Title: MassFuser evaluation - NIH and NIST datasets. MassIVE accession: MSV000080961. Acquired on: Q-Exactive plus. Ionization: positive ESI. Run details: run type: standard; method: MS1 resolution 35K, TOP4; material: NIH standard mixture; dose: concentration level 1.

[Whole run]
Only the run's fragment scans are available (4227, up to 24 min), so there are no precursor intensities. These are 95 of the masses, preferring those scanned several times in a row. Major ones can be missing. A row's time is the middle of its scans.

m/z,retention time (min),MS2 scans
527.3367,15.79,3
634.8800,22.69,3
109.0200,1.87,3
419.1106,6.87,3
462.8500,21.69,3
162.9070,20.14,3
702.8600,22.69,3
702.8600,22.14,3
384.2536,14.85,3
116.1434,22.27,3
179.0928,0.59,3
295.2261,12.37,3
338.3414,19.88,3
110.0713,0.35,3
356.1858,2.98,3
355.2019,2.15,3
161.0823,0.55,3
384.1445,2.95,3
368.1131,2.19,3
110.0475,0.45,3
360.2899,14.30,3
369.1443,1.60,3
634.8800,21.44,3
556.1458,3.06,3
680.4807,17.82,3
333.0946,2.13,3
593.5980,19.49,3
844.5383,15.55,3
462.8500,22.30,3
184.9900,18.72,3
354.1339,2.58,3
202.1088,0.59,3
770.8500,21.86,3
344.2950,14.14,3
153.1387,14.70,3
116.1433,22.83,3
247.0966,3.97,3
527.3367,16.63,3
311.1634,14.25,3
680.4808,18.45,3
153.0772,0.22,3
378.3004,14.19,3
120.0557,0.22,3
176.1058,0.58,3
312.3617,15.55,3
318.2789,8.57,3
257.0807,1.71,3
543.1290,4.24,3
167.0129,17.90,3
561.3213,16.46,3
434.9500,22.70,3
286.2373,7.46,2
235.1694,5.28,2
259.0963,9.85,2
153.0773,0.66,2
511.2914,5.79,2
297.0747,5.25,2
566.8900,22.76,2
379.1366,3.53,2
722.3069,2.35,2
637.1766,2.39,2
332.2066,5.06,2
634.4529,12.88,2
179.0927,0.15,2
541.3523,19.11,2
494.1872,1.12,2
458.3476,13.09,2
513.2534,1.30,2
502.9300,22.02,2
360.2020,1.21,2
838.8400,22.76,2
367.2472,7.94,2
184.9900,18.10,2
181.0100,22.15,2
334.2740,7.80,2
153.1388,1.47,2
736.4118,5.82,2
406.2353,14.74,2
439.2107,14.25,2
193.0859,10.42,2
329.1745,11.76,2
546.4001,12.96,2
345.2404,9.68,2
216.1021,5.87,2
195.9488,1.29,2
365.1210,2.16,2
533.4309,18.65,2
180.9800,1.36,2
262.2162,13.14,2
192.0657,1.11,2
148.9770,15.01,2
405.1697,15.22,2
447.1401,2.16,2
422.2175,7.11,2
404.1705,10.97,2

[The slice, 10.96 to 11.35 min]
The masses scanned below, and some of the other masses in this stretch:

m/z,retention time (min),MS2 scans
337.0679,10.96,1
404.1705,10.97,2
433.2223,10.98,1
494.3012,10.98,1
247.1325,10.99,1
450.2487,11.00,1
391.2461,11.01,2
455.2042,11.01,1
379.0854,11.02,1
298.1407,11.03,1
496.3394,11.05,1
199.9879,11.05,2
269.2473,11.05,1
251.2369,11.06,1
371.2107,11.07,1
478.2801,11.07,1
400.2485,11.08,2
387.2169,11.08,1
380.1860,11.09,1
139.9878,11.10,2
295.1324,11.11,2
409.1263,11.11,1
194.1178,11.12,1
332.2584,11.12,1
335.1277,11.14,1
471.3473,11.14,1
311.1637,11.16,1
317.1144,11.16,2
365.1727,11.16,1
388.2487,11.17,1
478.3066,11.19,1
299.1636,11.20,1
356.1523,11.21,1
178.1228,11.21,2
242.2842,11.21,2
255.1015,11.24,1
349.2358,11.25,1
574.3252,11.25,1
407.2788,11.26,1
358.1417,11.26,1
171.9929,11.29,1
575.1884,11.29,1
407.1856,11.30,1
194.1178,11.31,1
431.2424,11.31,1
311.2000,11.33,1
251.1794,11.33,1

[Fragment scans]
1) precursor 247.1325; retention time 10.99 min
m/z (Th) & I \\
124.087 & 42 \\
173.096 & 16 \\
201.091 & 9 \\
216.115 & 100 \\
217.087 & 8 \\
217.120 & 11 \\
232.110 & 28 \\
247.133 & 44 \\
Ion formula C15H19O3+; adduct and structure open.
Peak assignments: 247.133 = C15H19O3+ precursor | 232.110 = C14H16O3+• | 217.087 = C13H13O3+ loss of C2H6 | 216.115 = C14H16O2+• | 201.091 = C13H13O2+ loss of C2H6O | 173.096 = C12H13O+ loss of C3H6O2

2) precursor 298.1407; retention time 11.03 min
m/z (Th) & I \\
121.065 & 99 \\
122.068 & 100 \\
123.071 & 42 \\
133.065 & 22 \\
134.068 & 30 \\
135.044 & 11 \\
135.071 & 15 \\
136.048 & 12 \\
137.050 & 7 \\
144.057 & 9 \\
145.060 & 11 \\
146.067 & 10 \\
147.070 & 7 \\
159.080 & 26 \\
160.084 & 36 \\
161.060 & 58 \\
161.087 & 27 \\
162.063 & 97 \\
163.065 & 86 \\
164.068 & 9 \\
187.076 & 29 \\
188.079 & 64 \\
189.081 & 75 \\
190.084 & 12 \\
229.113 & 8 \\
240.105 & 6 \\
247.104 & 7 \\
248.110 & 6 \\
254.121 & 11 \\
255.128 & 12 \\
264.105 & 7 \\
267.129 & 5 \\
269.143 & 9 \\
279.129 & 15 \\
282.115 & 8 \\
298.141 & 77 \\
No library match. Ranked ion formulas (unconfirmed): C13H20N3O5+ 0.22. Small ions: 145.060 C5H9N2O3+, 121.065 C8H9O+.

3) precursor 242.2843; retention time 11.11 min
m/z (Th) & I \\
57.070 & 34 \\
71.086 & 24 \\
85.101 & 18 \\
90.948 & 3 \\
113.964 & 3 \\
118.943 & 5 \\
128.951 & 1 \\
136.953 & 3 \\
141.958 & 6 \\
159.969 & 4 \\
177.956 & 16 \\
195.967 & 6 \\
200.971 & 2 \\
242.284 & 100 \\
Ion formula C16H36N+; adduct and structure open.
Peak assignments: 242.284 = C16H36N+ precursor | 85.101 = C6H13+ loss of C10H23N | 71.086 = C5H11+ loss of C11H25N | 57.070 = C4H9+ loss of C12H27N

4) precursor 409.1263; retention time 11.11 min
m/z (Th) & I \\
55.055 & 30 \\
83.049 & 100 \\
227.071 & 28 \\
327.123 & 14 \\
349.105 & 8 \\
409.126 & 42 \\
Ion C21H22NaO7+, likely [M+Na]+ of C21H22O7; structure open.
Peak assignments: 409.126 = C21H22NaO7+ precursor | 349.105 = C19H18NaO5+ loss of C2H4O2 | 327.123 = C19H19O5+ loss of C2H3NaO2 | 227.071 = C14H11O3+ loss of C7H11NaO4 | 83.049 = C5H7O+ | 55.055 = C4H7+
Candidates for C21H22O7 [M+Na]+, with the chance of each: CC=C(C)C(=O)OC1C(OC(C)=O)c2c(ccc3ccc(=O)oc23)OC1(C)C, p=27% | Samidin, CC(=O)OC1c2c(ccc3ccc(=O)oc23)OC(C)(C)C1OC(=O)C=C(C)C, p=22% | CC=C(C)C(=O)OC1C(=O)Oc2c(ccc3c2C=CC(C)(C)O3)C1OC(C)=O, p=5% | Isosamidin, CC(=O)OC1C(OC(=O)C=C(C)C)c2c(ccc3ccc(=O)oc23)OC1(C)C, p=4% | none of these, p=42%

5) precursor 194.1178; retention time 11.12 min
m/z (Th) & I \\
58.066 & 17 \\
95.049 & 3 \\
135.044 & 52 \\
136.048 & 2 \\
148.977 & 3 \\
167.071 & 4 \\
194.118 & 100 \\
[M]+ of C11H16NO2; best candidate, uncertain: (4-carboxyphenyl)methyl-trimethylazanium, C[N+](C)(C)Cc1ccc(C(=O)O)cc1.
Peak assignments: 194.118 = C11H16NO2+ precursor | 135.044 = C8H7O2+ loss of C3H9N | 95.049 = C6H7O+ loss of C5H9NO | 58.066 = C3H8N+ loss of C8H8O2
Candidates for C11H16NO2 [M]+, with the chance of each: (4-carboxyphenyl)methyl-trimethylazanium, C[N+](C)(C)Cc1ccc(C(=O)O)cc1, p=56% | (3-carboxyphenyl)methyl-trimethylazanium, C[N+](C)(C)Cc1cccc(C(=O)O)c1, p=6% | none of these, p=38%

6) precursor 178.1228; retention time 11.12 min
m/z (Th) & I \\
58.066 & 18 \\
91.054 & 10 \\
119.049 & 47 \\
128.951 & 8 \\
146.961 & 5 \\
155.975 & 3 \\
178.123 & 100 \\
[M]+ of C11H16NO; best candidate, uncertain: trimethyl(phenacyl)azanium, C[N+](C)(C)CC(=O)c1ccccc1.
Peak assignments: 178.123 = C11H16NO+ precursor | 119.049 = C8H7O+ loss of C3H9N | 91.054 = C7H7+ loss of C4H9NO | 58.066 = C3H8N+ loss of C8H8O
Candidates for C11H16NO [M]+, with the chance of each: trimethyl(phenacyl)azanium, C[N+](C)(C)CC(=O)c1ccccc1, p=60% | none of these, p=40%

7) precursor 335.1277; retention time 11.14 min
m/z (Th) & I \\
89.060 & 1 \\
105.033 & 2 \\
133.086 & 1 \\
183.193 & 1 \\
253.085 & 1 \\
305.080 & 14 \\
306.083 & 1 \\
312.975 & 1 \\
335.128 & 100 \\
[M+H]+ of C21H18O4; a weak lead is Isopongaflavone, COc1cc2c(c3oc(-c4ccccc4)cc(=O)c13)C=CC(C)(C)O2 or something close to it.
Peak assignments: 335.128 = C21H19O4+ precursor | 305.080 = C19H13O4+ loss of C2H6 | 253.085 = C16H13O3+ loss of C5H6O | 105.033 = C7H5O+
Candidates for C21H18O4 [M+H]+, with the chance of each: Isopongaflavone, COc1cc2c(c3oc(-c4ccccc4)cc(=O)c13)C=CC(C)(C)O2, p=5% | pongaflavone, COc1c(-c2ccccc2)oc2c3c(ccc2c1=O)OC(C)(C)C=C3, p=5% | none of these, p=90%

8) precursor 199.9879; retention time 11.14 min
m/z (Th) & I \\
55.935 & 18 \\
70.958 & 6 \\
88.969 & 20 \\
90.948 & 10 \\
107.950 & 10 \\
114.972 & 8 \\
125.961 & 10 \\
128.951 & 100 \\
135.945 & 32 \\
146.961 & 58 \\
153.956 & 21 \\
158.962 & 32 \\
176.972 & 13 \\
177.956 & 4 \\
Reads as inorganic or metal-containing ion.

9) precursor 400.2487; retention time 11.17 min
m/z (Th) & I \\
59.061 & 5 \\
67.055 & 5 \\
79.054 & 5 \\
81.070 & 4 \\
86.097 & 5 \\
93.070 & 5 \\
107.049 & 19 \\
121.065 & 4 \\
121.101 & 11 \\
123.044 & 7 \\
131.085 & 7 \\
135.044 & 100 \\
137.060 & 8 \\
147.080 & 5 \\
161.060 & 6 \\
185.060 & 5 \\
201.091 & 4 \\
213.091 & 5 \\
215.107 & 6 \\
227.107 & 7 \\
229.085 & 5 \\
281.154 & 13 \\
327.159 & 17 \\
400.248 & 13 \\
Ion formula C24H34NO4+; adduct and structure open. Likely class: Benzodioxoles.
Peak assignments: 400.248 = C24H34NO4+ precursor | 327.159 = C20H23O4+ loss of C4H11N | 281.154 = C19H21O2+ loss of C5H13NO2 | 229.085 = C14H13O3+ loss of C10H21NO | 227.107 = C15H15O2+ loss of C9H19NO2 | 215.107 = C14H15O2+ loss of C10H19NO2 | 213.091 = C14H13O2+ loss of C10H21NO2 | 201.091 = C13H13O2+ loss of C11H21NO2 | 185.060 = C12H9O2+ | 161.060 = C10H9O2+ | 147.080 = C10H11O+ | 137.060 = C8H9O2+ | 135.044 = C8H7O2+ | 131.085 = C10H11+ | 123.044 = C7H7O2+ | 121.101 = C9H13+ | 121.065 = C8H9O+ | 107.049 = C7H7O+ | 93.070 = C7H9+ | 86.097 = C5H12N+ | 81.070 = C6H9+ | 79.054 = C6H7+ | 67.055 = C5H7+

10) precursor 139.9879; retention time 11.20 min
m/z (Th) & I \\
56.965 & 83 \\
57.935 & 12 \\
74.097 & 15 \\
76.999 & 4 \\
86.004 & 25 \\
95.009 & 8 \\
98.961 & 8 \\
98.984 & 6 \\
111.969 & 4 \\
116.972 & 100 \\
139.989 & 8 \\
Reads as inorganic or metal-containing ion.

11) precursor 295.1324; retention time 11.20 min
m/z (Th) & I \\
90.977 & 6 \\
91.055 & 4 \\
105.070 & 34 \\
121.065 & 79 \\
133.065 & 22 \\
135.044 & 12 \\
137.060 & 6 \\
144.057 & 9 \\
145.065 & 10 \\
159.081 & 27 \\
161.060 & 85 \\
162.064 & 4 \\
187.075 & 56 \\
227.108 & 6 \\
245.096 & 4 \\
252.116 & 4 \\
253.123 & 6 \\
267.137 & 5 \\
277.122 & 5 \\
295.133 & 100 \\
[M+H]+, C19H18O3, COc1ccc(C=CC(=O)C=Cc2ccc(OC)cc2)cc1, 1,5-bis(4-methoxyphenyl)penta-1,4-dien-3-one [level 2].
Peak assignments: 295.133 = C19H19O3+ precursor | 277.122 = C19H17O2+ loss of H2O | 253.123 = C17H17O2+ loss of C2H2O | 245.096 = C18H13O+ | 227.108 = C15H15O2+ loss of C4H4O | 187.075 = C12H11O2+ (piece *C=CC(=O)C=Cc1ccc(OC)cc1) | 161.060 = C10H9O2+ (piece *C(=O)C=Cc1ccc(OC)cc1) | 159.081 = C11H11O+ loss of C8H8O2 | 145.065 = C10H9O+ loss of C9H10O2 | 144.057 = C10H8O+• | 137.060 = C8H9O2+ loss of C11H10O | 135.044 = C8H7O2+ loss of C11H12O | 133.065 = C9H9O+ (piece *C=Cc1ccc(OC)cc1) | 121.065 = C8H9O+ loss of C11H10O2 | 105.070 = C8H9+ loss of C11H10O3 | 91.055 = C7H7+ benzyl/tropylium

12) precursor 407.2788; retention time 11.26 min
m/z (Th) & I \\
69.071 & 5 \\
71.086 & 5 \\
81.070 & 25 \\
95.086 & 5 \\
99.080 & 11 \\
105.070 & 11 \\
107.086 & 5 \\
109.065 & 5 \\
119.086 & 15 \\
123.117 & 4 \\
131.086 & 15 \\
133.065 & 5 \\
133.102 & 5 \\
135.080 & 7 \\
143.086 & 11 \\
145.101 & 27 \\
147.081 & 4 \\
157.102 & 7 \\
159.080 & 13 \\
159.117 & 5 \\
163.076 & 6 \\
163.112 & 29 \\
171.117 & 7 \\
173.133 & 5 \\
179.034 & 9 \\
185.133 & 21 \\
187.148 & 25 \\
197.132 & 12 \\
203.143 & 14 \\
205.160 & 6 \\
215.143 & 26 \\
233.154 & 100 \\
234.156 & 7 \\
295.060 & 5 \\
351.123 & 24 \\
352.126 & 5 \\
Ion formula probably C24H39O5+.
Peak assignments: 233.154 = C15H21O2+ loss of C9H18O3 | 215.143 = C15H19O+ loss of C9H20O4 | 205.160 = C14H21O+ | 203.143 = C14H19O+ | 197.132 = C15H17+ | 187.148 = C14H19+ | 185.133 = C14H17+ | 179.034 = C9H7O4+ | 173.133 = C13H17+ | 171.117 = C13H15+ | 163.112 = C11H15O+ | 163.076 = C10H11O2+ | 159.117 = C12H15+ | 159.080 = C11H11O+ | 157.102 = C12H13+ | 147.081 = C10H11O+ | 145.101 = C11H13+ | 143.086 = C11H11+ | 135.080 = C9H11O+ | 133.102 = C10H13+ | 133.065 = C9H9O+ | 131.086 = C10H11+ | 123.117 = C9H15+ | 119.086 = C9H11+ | 109.065 = C7H9O+ | 107.086 = C8H11+ | 105.070 = C8H9+ | 99.080 = C6H11O+ | 95.086 = C7H11+ | 81.070 = C6H9+ | 71.086 = C5H11+ | 69.071 = C5H9+

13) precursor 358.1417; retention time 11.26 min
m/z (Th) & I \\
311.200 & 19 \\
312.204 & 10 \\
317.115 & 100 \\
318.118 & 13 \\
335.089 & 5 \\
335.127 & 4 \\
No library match. Ranked ion formulas (unconfirmed): C16H25NO6P+ 0.12.

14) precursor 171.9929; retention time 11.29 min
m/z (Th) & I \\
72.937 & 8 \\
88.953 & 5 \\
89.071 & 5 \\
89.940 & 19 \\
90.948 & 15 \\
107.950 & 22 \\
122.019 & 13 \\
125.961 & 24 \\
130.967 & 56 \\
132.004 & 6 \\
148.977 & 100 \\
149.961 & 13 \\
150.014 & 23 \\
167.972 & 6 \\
Reads as inorganic or metal-containing ion.

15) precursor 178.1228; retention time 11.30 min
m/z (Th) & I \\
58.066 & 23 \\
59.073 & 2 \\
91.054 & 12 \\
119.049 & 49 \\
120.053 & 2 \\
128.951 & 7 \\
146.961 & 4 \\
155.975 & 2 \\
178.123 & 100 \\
Ion formula C11H16NO+; adduct and structure open.
Peak assignments: 178.123 = C11H16NO+ precursor | 119.049 = C8H7O+ loss of C3H9N | 91.054 = C7H7+ loss of C4H9NO | 58.066 = C3H8N+ loss of C8H8O
Candidates for C11H16NO [M]+, with the chance of each: (3-formylphenyl)methyl-trimethylazanium, C[N+](C)(C)Cc1cccc(C=O)c1, p=34% | (2-formylphenyl)methyl-trimethylazanium, C[N+](C)(C)Cc1ccccc1C=O, p=27% | trimethyl(phenacyl)azanium, C[N+](C)(C)CC(=O)c1ccccc1, p=16% | (4-formylphenyl)methyl-trimethylazanium, C[N+](C)(C)Cc1ccc(C=O)cc1, p=4% | none of these, p=19%

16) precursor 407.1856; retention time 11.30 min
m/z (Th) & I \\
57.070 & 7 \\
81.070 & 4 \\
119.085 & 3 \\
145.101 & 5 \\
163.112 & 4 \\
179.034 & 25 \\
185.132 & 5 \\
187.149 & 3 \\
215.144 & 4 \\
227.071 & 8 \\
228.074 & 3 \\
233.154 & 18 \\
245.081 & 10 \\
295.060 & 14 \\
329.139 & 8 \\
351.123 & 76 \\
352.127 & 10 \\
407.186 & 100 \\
Ion C25H27O5+, likely [M+H]+ of C25H26O5; structure open.
Peak assignments: 407.186 = C25H27O5+ precursor | 351.123 = C21H19O5+ loss of C4H8 | 329.139 = C19H21O5+ loss of C6H6 | 295.060 = C17H11O5+ loss of C8H16 | 245.081 = C14H13O4+ loss of C11H14O | 233.154 = C15H21O2+ loss of C10H6O3 | 227.071 = C14H11O3+ loss of C11H16O2 | 215.144 = C15H19O+ loss of C10H8O4 | 187.149 = C14H19+ | 185.132 = C14H17+ | 179.034 = C9H7O4+ | 163.112 = C11H15O+ | 145.101 = C11H13+ | 119.085 = C9H11+ | 81.070 = C6H9+ | 57.070 = C4H9+

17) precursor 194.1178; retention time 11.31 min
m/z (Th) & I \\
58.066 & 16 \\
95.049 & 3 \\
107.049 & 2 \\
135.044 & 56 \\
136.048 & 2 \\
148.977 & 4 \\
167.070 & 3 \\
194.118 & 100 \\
[M]+ of C11H16NO2; best candidate, uncertain: (4-carboxyphenyl)methyl-trimethylazanium, C[N+](C)(C)Cc1ccc(C(=O)O)cc1.
Peak assignments: 194.118 = C11H16NO2+ precursor | 135.044 = C8H7O2+ loss of C3H9N | 107.049 = C7H7O+ loss of C4H9NO | 95.049 = C6H7O+ loss of C5H9NO | 58.066 = C3H8N+ loss of C8H8O2
Candidates for C11H16NO2 [M]+, with the chance of each: (4-carboxyphenyl)methyl-trimethylazanium, C[N+](C)(C)Cc1ccc(C(=O)O)cc1, p=56% | (3-carboxyphenyl)methyl-trimethylazanium, C[N+](C)(C)Cc1cccc(C(=O)O)c1, p=6% | none of these, p=38%

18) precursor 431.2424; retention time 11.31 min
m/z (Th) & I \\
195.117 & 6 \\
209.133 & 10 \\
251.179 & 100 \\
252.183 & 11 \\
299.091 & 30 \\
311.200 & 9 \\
Ion formula probably C25H35O6+. Another ion of the same compound would help confirm this.
Peak assignments: 311.200 = C21H27O2+ loss of C4H8O4 | 251.179 = C19H23+ loss of C6H12O6 | 209.133 = C16H17+ | 195.117 = C15H15+

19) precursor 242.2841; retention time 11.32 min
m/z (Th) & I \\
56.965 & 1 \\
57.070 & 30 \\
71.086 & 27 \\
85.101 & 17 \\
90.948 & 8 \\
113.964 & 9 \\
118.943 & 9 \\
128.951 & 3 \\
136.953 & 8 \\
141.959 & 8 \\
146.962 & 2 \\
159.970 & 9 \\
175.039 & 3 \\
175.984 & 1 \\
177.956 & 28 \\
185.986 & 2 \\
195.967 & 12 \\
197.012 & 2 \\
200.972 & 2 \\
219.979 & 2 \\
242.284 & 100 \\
Ion formula C16H36N+; adduct and structure open.

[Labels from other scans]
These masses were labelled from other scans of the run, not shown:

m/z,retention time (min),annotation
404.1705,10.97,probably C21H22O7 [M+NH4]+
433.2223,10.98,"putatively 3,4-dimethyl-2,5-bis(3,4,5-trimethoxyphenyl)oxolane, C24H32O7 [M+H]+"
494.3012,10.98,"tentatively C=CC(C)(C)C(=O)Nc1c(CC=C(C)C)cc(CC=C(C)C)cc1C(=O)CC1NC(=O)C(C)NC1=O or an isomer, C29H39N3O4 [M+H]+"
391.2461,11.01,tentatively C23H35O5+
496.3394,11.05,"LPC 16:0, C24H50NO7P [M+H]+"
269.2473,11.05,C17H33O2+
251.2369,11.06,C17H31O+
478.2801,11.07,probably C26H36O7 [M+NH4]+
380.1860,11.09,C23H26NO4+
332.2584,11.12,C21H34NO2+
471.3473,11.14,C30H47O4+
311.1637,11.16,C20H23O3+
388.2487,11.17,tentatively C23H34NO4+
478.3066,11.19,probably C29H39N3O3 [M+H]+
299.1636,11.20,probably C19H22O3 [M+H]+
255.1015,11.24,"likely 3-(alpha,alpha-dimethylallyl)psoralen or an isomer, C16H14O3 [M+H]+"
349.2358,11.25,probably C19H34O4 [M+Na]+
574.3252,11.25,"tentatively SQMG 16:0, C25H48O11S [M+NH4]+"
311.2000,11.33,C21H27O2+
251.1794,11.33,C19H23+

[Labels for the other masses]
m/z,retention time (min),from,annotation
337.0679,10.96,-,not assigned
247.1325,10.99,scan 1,C15H19O3+
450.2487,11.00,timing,probably [M+NH4]+ of the molecule that gives 433.2223 (C24H32O7)
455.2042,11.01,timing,probably [M+Na]+ of the molecule that gives 433.2223 (C24H32O7)
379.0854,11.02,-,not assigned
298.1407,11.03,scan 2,not assigned
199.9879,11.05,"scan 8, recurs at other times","probably an inorganic or metal-containing ion (perhaps background, or a peak's tail)"
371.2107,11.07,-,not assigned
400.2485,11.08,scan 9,C24H34NO4+
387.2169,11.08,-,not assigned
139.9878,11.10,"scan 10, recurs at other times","probably an inorganic or metal-containing ion (perhaps background, or a peak's tail)"
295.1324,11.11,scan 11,"putatively 1,5-bis(4-methoxyphenyl)penta-1,4-dien-3-one, C19H18O3 [M+H]+"
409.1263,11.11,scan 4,probably C21H22O7 [M+Na]+
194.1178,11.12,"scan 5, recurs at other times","tentatively (4-carboxyphenyl)methyl-trimethylazanium, C11H16NO2 [M]+, usually a lab contaminant (perhaps background, or a peak's tail)"
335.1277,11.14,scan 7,"tentatively Isopongaflavone or an isomer, C21H18O4 [M+H]+"
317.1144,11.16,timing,"probably [M+Na]+ of the molecule that gives 295.1324 (putatively 1,5-bis(4-methoxyphenyl)penta-1,4-dien-3-one)"
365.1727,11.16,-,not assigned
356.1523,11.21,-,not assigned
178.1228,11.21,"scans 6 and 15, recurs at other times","tentatively trimethyl(phenacyl)azanium, C11H16NO [M]+ (perhaps background, or a peak's tail)"
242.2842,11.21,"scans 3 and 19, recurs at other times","C16H36N+ (perhaps background, or a peak's tail)"
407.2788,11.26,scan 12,tentatively C24H39O5+
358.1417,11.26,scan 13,not assigned
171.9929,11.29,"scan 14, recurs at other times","probably an inorganic or metal-containing ion (perhaps background, or a peak's tail)"
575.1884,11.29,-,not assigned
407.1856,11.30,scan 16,probably C25H26O5 [M+H]+
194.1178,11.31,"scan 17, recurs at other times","tentatively (4-carboxyphenyl)methyl-trimethylazanium, C11H16NO2 [M]+, usually a lab contaminant (perhaps background, or a peak's tail)"
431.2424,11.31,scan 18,tentatively C25H35O6+

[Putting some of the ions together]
- At 10.98 min, 3 masses probably come from one molecule, putatively 3,4-dimethyl-2,5-bis(3,4,5-trimethoxyphenyl)oxolane (C24H32O7): 433.2223 [M+H]+, 455.2042 [M+Na]+ and 450.2487 [M+NH4]+.
- At 11.11 min, 2 masses probably come from one molecule, putatively 1,5-bis(4-methoxyphenyl)penta-1,4-dien-3-one (C19H18O3): 295.1324 [M+H]+ and 317.1144 [M+Na]+.